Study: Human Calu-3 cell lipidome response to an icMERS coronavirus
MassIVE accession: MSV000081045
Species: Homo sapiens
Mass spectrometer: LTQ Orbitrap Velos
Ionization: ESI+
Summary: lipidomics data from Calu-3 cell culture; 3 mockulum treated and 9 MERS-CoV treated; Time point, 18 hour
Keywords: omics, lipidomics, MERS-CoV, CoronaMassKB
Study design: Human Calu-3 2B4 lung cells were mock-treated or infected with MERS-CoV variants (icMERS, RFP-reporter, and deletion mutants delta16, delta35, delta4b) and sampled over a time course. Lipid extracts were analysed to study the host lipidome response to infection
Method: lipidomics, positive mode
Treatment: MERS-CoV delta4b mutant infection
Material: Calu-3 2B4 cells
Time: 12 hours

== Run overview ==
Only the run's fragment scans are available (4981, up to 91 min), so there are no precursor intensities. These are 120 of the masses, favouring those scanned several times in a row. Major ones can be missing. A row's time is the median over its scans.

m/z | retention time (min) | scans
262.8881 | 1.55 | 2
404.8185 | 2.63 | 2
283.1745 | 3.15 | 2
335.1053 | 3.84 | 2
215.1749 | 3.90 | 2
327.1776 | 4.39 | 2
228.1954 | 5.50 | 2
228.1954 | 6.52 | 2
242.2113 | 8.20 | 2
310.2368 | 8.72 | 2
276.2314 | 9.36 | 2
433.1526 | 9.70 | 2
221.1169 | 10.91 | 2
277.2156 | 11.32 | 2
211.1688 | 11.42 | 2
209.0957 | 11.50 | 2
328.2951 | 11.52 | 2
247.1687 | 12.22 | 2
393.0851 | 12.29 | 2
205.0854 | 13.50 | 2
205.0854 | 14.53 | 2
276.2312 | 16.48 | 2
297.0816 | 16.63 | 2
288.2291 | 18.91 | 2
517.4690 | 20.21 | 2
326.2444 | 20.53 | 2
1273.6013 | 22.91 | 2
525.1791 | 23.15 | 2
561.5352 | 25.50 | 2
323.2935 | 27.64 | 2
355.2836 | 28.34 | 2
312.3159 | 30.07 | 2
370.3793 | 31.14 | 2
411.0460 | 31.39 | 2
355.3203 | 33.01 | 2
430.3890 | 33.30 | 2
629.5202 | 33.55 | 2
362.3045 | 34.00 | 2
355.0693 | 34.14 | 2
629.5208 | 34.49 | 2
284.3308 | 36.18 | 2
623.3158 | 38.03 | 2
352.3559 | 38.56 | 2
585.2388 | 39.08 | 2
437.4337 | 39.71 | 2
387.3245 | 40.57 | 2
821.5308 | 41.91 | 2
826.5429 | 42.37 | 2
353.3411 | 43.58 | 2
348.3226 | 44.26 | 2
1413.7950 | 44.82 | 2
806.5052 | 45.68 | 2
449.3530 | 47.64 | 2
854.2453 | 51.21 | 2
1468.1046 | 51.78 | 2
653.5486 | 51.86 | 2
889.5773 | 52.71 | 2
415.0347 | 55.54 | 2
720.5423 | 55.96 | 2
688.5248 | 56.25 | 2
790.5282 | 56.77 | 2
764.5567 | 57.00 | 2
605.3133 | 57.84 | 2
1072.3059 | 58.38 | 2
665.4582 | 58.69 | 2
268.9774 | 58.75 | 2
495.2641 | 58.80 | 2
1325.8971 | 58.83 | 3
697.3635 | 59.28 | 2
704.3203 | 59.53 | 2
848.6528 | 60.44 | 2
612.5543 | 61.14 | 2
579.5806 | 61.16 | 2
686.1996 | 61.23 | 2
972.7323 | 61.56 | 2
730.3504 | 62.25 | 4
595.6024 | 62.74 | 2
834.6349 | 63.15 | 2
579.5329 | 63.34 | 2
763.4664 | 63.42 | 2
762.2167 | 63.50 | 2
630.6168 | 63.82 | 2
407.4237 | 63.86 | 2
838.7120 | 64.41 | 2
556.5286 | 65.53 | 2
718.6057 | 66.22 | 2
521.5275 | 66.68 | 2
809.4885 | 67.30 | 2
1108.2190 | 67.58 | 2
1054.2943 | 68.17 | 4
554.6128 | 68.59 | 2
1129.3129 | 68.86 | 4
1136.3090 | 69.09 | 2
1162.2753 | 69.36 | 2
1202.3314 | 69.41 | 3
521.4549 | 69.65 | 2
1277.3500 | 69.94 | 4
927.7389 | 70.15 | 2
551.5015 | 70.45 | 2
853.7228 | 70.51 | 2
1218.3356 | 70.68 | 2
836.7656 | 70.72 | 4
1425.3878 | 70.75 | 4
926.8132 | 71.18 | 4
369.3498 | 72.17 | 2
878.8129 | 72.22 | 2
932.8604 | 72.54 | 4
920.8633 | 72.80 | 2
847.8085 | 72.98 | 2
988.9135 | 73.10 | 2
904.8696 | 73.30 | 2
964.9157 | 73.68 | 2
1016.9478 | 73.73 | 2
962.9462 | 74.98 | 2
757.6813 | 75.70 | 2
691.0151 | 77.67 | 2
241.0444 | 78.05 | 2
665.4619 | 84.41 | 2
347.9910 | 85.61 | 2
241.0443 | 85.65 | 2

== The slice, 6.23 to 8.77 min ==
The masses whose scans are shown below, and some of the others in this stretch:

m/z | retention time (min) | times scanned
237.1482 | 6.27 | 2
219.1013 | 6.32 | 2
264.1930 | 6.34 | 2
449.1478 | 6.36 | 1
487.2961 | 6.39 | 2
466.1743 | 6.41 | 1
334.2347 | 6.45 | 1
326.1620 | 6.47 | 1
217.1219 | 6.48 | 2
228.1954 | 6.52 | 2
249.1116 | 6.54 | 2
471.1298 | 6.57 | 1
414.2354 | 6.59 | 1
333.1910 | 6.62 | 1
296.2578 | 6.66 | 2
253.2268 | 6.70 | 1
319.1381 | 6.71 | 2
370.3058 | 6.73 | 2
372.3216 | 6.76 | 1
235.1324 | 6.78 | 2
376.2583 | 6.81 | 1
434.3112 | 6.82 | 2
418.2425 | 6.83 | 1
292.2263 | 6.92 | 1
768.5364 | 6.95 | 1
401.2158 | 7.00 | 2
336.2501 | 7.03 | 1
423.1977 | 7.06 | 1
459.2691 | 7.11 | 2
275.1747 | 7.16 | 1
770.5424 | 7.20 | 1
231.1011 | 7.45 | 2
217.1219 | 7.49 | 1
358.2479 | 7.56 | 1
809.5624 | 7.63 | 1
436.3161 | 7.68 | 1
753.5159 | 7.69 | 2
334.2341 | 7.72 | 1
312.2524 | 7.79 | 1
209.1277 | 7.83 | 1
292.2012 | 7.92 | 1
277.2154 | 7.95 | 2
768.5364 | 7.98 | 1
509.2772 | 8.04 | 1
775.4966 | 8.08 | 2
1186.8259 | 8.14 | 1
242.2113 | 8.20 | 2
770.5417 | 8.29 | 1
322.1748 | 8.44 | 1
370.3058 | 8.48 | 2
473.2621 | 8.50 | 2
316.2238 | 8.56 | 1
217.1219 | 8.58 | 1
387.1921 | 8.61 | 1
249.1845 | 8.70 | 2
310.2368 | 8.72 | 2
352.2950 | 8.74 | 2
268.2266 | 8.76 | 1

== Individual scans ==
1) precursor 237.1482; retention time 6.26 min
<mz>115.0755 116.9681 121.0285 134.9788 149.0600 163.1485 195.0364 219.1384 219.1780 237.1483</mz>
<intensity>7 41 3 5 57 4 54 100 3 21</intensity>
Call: C14H21O3+; most likely C14H20O3 as [M+H]+. No structure assigned. Likely class: Organooxygen compounds.
Annotated peaks: 237.1483: C14H21O3+ precursor; 219.1384: C14H19O2+ (H2O lost); 149.0600: C9H9O2+ (C5H12O lost); 115.0755: C6H11O2+ (C8H10O lost)

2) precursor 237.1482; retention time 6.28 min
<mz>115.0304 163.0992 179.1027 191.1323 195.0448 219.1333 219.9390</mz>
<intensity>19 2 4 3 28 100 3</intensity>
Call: Composition C14H21O3+; not identified further. A better scan would help confirm this. Much of the strong signal is not assigned to this ion.

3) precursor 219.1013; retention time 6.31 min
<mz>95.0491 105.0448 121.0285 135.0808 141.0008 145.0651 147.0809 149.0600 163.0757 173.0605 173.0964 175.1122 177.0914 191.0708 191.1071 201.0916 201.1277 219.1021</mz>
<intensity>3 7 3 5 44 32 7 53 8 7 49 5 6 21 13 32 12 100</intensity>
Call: Composition C13H15O3+; not identified further.
Annotated peaks: 219.1021: C13H15O3+ precursor; 201.0916: C13H13O2+ (H2O lost); 191.1071: C12H15O2+ (CO lost); 191.0708: C11H11O3+ (C2H4 lost); 177.0914: C11H13O2+ (C2H2O lost); 175.1122: C12H15O+ (CO2 lost); 173.0964: C12H13O+ (CH2O2 lost); 173.0605: C11H9O2+ (C2H6O lost); 163.0757: C10H11O2+ (C3H4O lost); 149.0600: C9H9O2+ (C4H6O lost); 147.0809: C10H11O+ (C3H4O2 lost); 145.0651: C10H9O+ (C3H6O2 lost); 135.0808: C9H11O+ (C4H4O2 lost); 121.0285: C7H5O2+ (C6H10O lost); 95.0491: C6H7O+ (C7H8O2 lost)

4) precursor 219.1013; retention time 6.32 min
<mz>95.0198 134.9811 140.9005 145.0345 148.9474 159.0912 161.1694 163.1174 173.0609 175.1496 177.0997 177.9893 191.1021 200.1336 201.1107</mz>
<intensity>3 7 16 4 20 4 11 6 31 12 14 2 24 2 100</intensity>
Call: Composition C13H15O3+; not identified further. A better scan would help confirm this. Much of the strong signal is not assigned to this ion.

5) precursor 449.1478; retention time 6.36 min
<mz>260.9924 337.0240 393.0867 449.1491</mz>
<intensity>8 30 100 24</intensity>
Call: Ion formula probably C19H31O8P2+. A better scan would help confirm this.
Structure candidates for C19H30O8P2 [M+H]+, most likely first: 0.32 CC(C)(C)c1ccc(OP2(=O)OCC3(COP(=O)(O)OC3)CO2)c(C(C)(C)C)c1; 0.68 none of these
Annotated peaks: 449.1491: C19H31O8P2+ precursor; 393.0867: C15H23O8P2+ (C4H8 lost); 337.0240: C11H15O8P2+ (C8H16 lost); 260.9924: C5H11O8P2+ (C14H20 lost)

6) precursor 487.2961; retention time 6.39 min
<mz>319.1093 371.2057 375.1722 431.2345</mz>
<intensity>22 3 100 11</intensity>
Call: [M+H]+ of C29H43O4P; best candidate, uncertain: CC(C)(C)c1cc2c(c(C(C)(C)C)c1)OP(=O)(O)Oc1c(cc(C(C)(C)C)cc1C(C)(C)C)C2.
Structure candidates for C29H43O4P [M+H]+, most likely first: 0.52 CC(C)(C)c1cc2c(c(C(C)(C)C)c1)OP(=O)(O)Oc1c(cc(C(C)(C)C)cc1C(C)(C)C)C2; 0.48 none of these
Annotated peaks: 431.2345: C25H36O4P+ (C4H8 lost); 375.1722: C21H28O4P+ (C8H16 lost); 319.1093: C17H20O4P+ (C12H24 lost)

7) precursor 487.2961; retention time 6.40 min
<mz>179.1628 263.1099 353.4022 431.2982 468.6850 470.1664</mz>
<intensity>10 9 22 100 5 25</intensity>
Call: Ion formula probably C29H44O4P+. A better scan would help confirm this. Much of the strong signal is not assigned to this ion.

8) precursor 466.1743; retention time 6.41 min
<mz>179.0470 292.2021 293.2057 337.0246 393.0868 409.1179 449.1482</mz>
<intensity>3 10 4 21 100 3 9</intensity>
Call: Ion formula probably C19H34NO8P2+. This ion alone may not settle the call.
Annotated peaks: 449.1482: C19H31O8P2+ (NH3 lost); 393.0868: C15H23O8P2+ (C4H11N lost); 337.0246: C11H15O8P2+ (C8H19N lost)

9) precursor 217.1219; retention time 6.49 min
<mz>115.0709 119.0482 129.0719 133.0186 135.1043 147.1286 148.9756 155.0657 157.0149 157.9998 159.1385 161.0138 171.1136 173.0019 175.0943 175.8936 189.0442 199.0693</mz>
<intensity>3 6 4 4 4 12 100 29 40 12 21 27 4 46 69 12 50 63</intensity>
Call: Composition C14H17O2+; not identified further. A better scan would help confirm this. Much of the strong signal is not assigned to this ion.

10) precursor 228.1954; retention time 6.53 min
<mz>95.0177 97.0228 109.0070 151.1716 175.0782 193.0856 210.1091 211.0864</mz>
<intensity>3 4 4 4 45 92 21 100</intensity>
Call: Ion formula probably C13H26NO2+. A better scan would help confirm this. Much of the strong signal is not assigned to this ion.

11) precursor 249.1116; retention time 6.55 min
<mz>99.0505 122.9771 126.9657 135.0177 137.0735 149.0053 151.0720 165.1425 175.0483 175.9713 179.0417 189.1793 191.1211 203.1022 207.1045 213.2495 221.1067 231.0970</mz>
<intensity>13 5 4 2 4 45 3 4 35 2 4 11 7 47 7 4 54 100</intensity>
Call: Composition C14H17O4+; not identified further. A better scan would help confirm this. Much of the strong signal is not assigned to this ion.

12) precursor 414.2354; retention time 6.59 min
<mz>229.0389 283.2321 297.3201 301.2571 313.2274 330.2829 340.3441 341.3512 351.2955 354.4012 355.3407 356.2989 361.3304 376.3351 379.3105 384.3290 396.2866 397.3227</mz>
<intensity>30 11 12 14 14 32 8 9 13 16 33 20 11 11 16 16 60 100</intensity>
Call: Composition C21H33N3NaO4+; not identified further. This ion alone may not settle the call. Much of the strong signal is not assigned to this ion.

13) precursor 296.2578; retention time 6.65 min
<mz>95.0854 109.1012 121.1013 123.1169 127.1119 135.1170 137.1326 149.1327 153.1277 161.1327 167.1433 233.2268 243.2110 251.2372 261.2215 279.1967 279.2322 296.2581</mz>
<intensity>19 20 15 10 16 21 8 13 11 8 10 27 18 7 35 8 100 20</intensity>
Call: Composition C18H34NO2+; not identified further.
Annotated peaks: 296.2581: C18H34NO2+ precursor; 279.2322: C18H31O2+ (NH3 lost); 261.2215: C18H29O+ (H2O + NH3 lost); 251.2372: C17H31O+ (CH3NO lost); 243.2110: C18H27+ (2 H2O + NH3 lost); 233.2268: C17H29+ (CH5NO2 lost); 167.1433: C11H19O+ (C7H15NO lost); 161.1327: C12H17+; 153.1277: C10H17O+ (C8H17NO lost); 149.1327: C11H17+ (C7H17NO2 lost); 137.1326: C10H17+ (C8H17NO2 lost); 135.1170: C10H15+ (C8H19NO2 lost); 127.1119: C8H15O+ (C10H19NO lost); 123.1169: C9H15+ (C9H19NO2 lost); 121.1013: C9H13+ (C9H21NO2 lost); 109.1012: C8H13+ (C10H21NO2 lost); 95.0854: C7H11+

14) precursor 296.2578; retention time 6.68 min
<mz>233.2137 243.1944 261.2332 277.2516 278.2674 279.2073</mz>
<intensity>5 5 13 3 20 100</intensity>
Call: Composition C18H34NO2+; not identified further. A better scan would help confirm this. Much of the strong signal is not assigned to this ion.

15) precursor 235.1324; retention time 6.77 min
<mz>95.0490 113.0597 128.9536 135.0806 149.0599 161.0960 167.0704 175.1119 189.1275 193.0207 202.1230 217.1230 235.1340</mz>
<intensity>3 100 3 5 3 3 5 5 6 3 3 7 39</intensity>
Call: Composition C14H19O3+; not identified further.
Annotated peaks: 235.1340: C14H19O3+ precursor; 217.1230: C14H17O2+ (H2O lost); 189.1275: C13H17O+ (CH2O2 lost); 175.1119: C12H15O+ (C2H4O2 lost); 167.0704: C9H11O3+ (C5H8 lost); 135.0806: C9H11O+ (C5H8O2 lost); 113.0597: C6H9O2+ (C8H10O lost)

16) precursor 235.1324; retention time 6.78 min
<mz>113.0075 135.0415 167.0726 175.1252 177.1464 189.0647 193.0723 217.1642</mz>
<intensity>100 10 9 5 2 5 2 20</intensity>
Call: Composition C14H19O3+; not identified further. A better scan would help confirm this. Much of the strong signal is not assigned to this ion.

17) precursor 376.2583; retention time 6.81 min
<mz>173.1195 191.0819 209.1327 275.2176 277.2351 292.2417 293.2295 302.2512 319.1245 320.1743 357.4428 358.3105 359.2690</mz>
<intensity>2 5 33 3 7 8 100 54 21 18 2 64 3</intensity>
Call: Composition C21H34N3O3+; not identified further. A better scan would help confirm this.

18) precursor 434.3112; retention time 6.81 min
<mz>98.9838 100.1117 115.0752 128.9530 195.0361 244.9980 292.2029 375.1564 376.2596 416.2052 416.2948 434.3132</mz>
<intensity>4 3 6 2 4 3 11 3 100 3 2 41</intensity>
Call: By mass alone: 115.0752 C6H11O2+. No formula scored well. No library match.

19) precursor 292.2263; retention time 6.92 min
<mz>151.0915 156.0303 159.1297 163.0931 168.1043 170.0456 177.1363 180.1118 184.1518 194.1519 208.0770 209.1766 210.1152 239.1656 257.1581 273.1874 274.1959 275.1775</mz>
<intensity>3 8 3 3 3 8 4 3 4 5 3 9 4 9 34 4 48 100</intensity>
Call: Ion formula probably C18H30NO2+. Much of the strong signal is not assigned to this ion.

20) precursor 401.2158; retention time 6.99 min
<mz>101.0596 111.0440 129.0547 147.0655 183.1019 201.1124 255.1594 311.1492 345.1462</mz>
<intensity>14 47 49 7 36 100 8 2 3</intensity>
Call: Composition C20H33O8+; not identified further. Likely class: Carboxylic acids and derivatives.
Annotated peaks: 255.1594: C14H23O4+ (C6H10O4 lost); 201.1124: C10H17O4+; 183.1019: C10H15O3+; 147.0655: C6H11O4+; 129.0547: C6H9O3+; 111.0440: C6H7O2+; 101.0596: C5H9O2+

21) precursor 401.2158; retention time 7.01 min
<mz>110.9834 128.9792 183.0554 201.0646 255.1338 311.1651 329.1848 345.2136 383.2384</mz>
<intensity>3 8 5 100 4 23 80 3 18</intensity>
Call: Composition C20H33O8+; not identified further. A better scan would help confirm this. Much of the strong signal is not assigned to this ion.

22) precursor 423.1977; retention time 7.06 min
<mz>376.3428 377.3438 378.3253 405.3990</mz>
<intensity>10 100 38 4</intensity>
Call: Ion formula probably C20H32NaO8+. This ion alone may not settle the call. Much of the strong signal is not assigned to this ion.

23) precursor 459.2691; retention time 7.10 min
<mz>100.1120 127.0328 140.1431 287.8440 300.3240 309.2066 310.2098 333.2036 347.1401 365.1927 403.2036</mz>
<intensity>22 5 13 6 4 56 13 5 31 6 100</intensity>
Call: By mass alone: 140.1431 C9H18N+, 100.1120 C6H14N+. No formula scored well. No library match.

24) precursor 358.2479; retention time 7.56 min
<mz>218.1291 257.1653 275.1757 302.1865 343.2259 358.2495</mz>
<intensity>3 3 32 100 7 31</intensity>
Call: C21H32N3O2+; most likely C21H31N3O2 as [M+H]+. No structure assigned.
Annotated peaks: 358.2495: C21H32N3O2+ precursor; 302.1865: C17H24N3O2+ (C4H8 lost); 275.1757: C16H23N2O2+ (C5H9N lost)

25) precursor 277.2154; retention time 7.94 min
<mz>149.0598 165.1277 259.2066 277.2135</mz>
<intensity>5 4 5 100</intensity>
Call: Composition C18H29O2+; not identified further.
Structure candidates for C18H28O2 [M+H]+, most likely first: 0.07 4-undecylbenzoic acid, CCCCCCCCCCCc1ccc(C(=O)O)cc1; 0.05 17beta-hydroxy-5beta-estran-3-one, CC12CCC3C4CCC(=O)CC4CCC3C1CCC2O; 0.88 none of these
Annotated peaks: 277.2135: C18H29O2+ precursor; 259.2066: C18H27O+ (H2O lost); 165.1277: C11H17O+ (C7H12O lost); 149.0598: C9H9O2+ (C9H20 lost)

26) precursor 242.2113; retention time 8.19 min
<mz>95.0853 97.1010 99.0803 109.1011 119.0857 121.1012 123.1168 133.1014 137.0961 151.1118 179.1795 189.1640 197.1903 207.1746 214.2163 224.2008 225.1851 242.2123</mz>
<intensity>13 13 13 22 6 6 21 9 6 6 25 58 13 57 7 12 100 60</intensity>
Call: Composition C14H28NO2+; not identified further.
Annotated peaks: 242.2123: C14H28NO2+ precursor; 225.1851: C14H25O2+ (NH3 lost); 224.2008: C14H26NO+ (H2O lost); 214.2163: C13H28NO+ (CO lost); 207.1746: C14H23O+ (H2O + NH3 lost); 197.1903: C13H25O+ (CH3NO lost); 189.1640: C14H21+ (2 H2O + NH3 lost); 179.1795: C13H23+ (CH5NO2 lost); 133.1014: C10H13+; 123.1168: C9H15+ (C5H13NO2 lost); 121.1012: C9H13+; 119.0857: C9H11+; 109.1011: C8H13+ (C6H15NO2 lost); 99.0803: C6H11O+ (C8H17NO lost); 97.1010: C7H13+ (C7H15NO2 lost); 95.0853: C7H11+ (C7H17NO2 lost)

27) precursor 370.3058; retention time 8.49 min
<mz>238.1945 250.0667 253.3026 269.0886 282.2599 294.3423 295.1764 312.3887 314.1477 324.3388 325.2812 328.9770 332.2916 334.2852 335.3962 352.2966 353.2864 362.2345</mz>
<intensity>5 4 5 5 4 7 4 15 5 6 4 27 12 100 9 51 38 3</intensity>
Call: Composition C20H40N3O3+; not identified further.
Annotated peaks: 352.2966: C20H38N3O2+ (H2O lost); 334.2852: C20H36N3O+ (2 H2O lost); 332.2916: C17H38N3O3+ (C3H2 lost)

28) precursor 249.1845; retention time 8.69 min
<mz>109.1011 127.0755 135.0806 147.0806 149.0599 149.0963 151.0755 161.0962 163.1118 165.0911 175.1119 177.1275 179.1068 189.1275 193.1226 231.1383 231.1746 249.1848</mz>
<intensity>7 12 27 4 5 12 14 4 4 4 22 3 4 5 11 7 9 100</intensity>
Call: Composition C16H25O2+; not identified further.
Annotated peaks: 249.1848: C16H25O2+ precursor; 231.1746: C16H23O+ (H2O lost); 193.1226: C12H17O2+ (C4H8 lost); 189.1275: C13H17O+ (C3H8O lost); 179.1068: C11H15O2+ (C5H10 lost); 177.1275: C12H17O+ (C4H8O lost); 175.1119: C12H15O+ (C4H10O lost); 165.0911: C10H13O2+ (C6H12 lost); 163.1118: C11H15O+ (C5H10O lost); 161.0962: C11H13O+ (C5H12O lost); 151.0755: C9H11O2+ (C7H14 lost); 149.0963: C10H13O+ (C6H12O lost); 149.0599: C9H9O2+ (C7H16 lost); 147.0806: C10H11O+ (C6H14O lost); 135.0806: C9H11O+ (C7H14O lost); 127.0755: C7H11O2+ (C9H14 lost); 109.1011: C8H13+ (C8H12O2 lost)

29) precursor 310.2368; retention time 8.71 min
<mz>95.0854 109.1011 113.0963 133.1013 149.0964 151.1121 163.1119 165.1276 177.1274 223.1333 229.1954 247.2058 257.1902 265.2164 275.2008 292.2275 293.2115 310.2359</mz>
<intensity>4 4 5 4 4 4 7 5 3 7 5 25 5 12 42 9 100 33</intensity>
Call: Composition C18H32NO3+; not identified further.
Annotated peaks: 310.2359: C18H32NO3+ precursor; 293.2115: C18H29O3+ (NH3 lost); 292.2275: C18H30NO2+ (H2O lost); 275.2008: C18H27O2+ (H2O + NH3 lost); 265.2164: C17H29O2+ (CH3NO lost); 257.1902: C18H25O+ (2 H2O + NH3 lost); 247.2058: C17H27O+ (CH5NO2 lost); 229.1954: C17H25+; 223.1333: C13H19O3+ (C5H13N lost); 165.1276: C11H17O+ (C7H15NO2 lost); 163.1119: C11H15O+ (C7H17NO2 lost); 149.0964: C10H13O+ (C8H19NO2 lost); 133.1013: C10H13+ (C8H19NO3 lost); 113.0963: C7H13O+ (C11H19NO2 lost); 109.1011: C8H13+; 95.0854: C7H11+

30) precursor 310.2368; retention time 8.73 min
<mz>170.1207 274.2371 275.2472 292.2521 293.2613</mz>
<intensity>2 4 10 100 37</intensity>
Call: Composition C18H32NO3+; not identified further. A better scan would help confirm this. Much of the strong signal is not assigned to this ion.

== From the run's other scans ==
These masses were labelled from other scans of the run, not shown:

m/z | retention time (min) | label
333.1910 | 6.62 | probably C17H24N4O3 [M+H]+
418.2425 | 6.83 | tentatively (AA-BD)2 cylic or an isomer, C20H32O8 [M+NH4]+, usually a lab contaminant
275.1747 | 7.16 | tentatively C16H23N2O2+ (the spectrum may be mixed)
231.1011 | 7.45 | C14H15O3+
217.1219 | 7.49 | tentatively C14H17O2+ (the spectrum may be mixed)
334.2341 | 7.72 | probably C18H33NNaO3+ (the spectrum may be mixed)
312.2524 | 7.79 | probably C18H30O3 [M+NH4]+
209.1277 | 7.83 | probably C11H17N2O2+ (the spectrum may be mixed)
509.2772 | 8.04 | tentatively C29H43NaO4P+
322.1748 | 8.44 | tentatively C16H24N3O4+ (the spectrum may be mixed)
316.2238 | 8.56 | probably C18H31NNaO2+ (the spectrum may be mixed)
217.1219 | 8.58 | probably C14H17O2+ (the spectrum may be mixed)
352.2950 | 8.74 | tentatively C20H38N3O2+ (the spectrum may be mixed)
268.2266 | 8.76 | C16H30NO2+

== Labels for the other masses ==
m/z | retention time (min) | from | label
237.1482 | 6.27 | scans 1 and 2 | probably C14H20O3 [M+H]+
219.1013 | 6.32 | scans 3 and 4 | C13H15O3+
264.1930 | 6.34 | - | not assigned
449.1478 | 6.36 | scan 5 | tentatively C19H31O8P2+
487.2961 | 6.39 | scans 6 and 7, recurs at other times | tentatively CC(C)(C)c1cc2c(c(C(C)(C)C)c1)OP(=O)(O)Oc1c(cc(C(C)(C)C)cc1C(C)(C)C)C2, C29H43O4P [M+H]+, usually a lab contaminant (perhaps background, or a peak's tail)
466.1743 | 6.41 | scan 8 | tentatively C19H34NO8P2+
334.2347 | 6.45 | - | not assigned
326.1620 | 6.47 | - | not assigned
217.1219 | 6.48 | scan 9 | probably C14H17O2+ (the spectrum may be mixed)
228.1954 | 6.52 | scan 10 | tentatively C13H26NO2+ (the spectrum may be mixed)
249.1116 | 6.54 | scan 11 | probably C14H17O4+ (the spectrum may be mixed)
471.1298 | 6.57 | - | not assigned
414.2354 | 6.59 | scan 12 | probably C21H33N3NaO4+ (the spectrum may be mixed)
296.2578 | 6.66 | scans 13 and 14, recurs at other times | C18H34NO2+ (perhaps background, or a peak's tail)
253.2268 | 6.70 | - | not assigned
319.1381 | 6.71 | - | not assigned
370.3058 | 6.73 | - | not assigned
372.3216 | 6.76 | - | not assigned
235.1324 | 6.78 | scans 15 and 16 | C14H19O3+
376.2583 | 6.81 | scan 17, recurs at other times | probably C21H34N3O3+ (perhaps background, or a peak's tail)
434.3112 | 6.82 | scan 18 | not assigned
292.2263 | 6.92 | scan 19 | tentatively C18H30NO2+ (the spectrum may be mixed)
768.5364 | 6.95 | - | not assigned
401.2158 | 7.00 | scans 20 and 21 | C20H33O8+
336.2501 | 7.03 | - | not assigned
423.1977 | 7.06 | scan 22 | tentatively C20H32NaO8+ (the spectrum may be mixed)
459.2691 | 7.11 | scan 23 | not assigned
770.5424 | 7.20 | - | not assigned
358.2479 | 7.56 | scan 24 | probably C21H31N3O2 [M+H]+
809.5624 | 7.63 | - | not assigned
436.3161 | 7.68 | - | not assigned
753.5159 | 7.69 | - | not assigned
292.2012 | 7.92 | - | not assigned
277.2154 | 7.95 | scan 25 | C18H29O2+
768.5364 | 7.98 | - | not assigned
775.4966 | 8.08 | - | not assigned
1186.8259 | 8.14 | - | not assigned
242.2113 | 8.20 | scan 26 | C14H28NO2+
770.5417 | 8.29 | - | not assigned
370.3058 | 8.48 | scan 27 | C20H40N3O3+
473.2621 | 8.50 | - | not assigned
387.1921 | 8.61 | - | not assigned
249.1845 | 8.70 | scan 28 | C16H25O2+
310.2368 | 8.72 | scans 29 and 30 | C18H32NO3+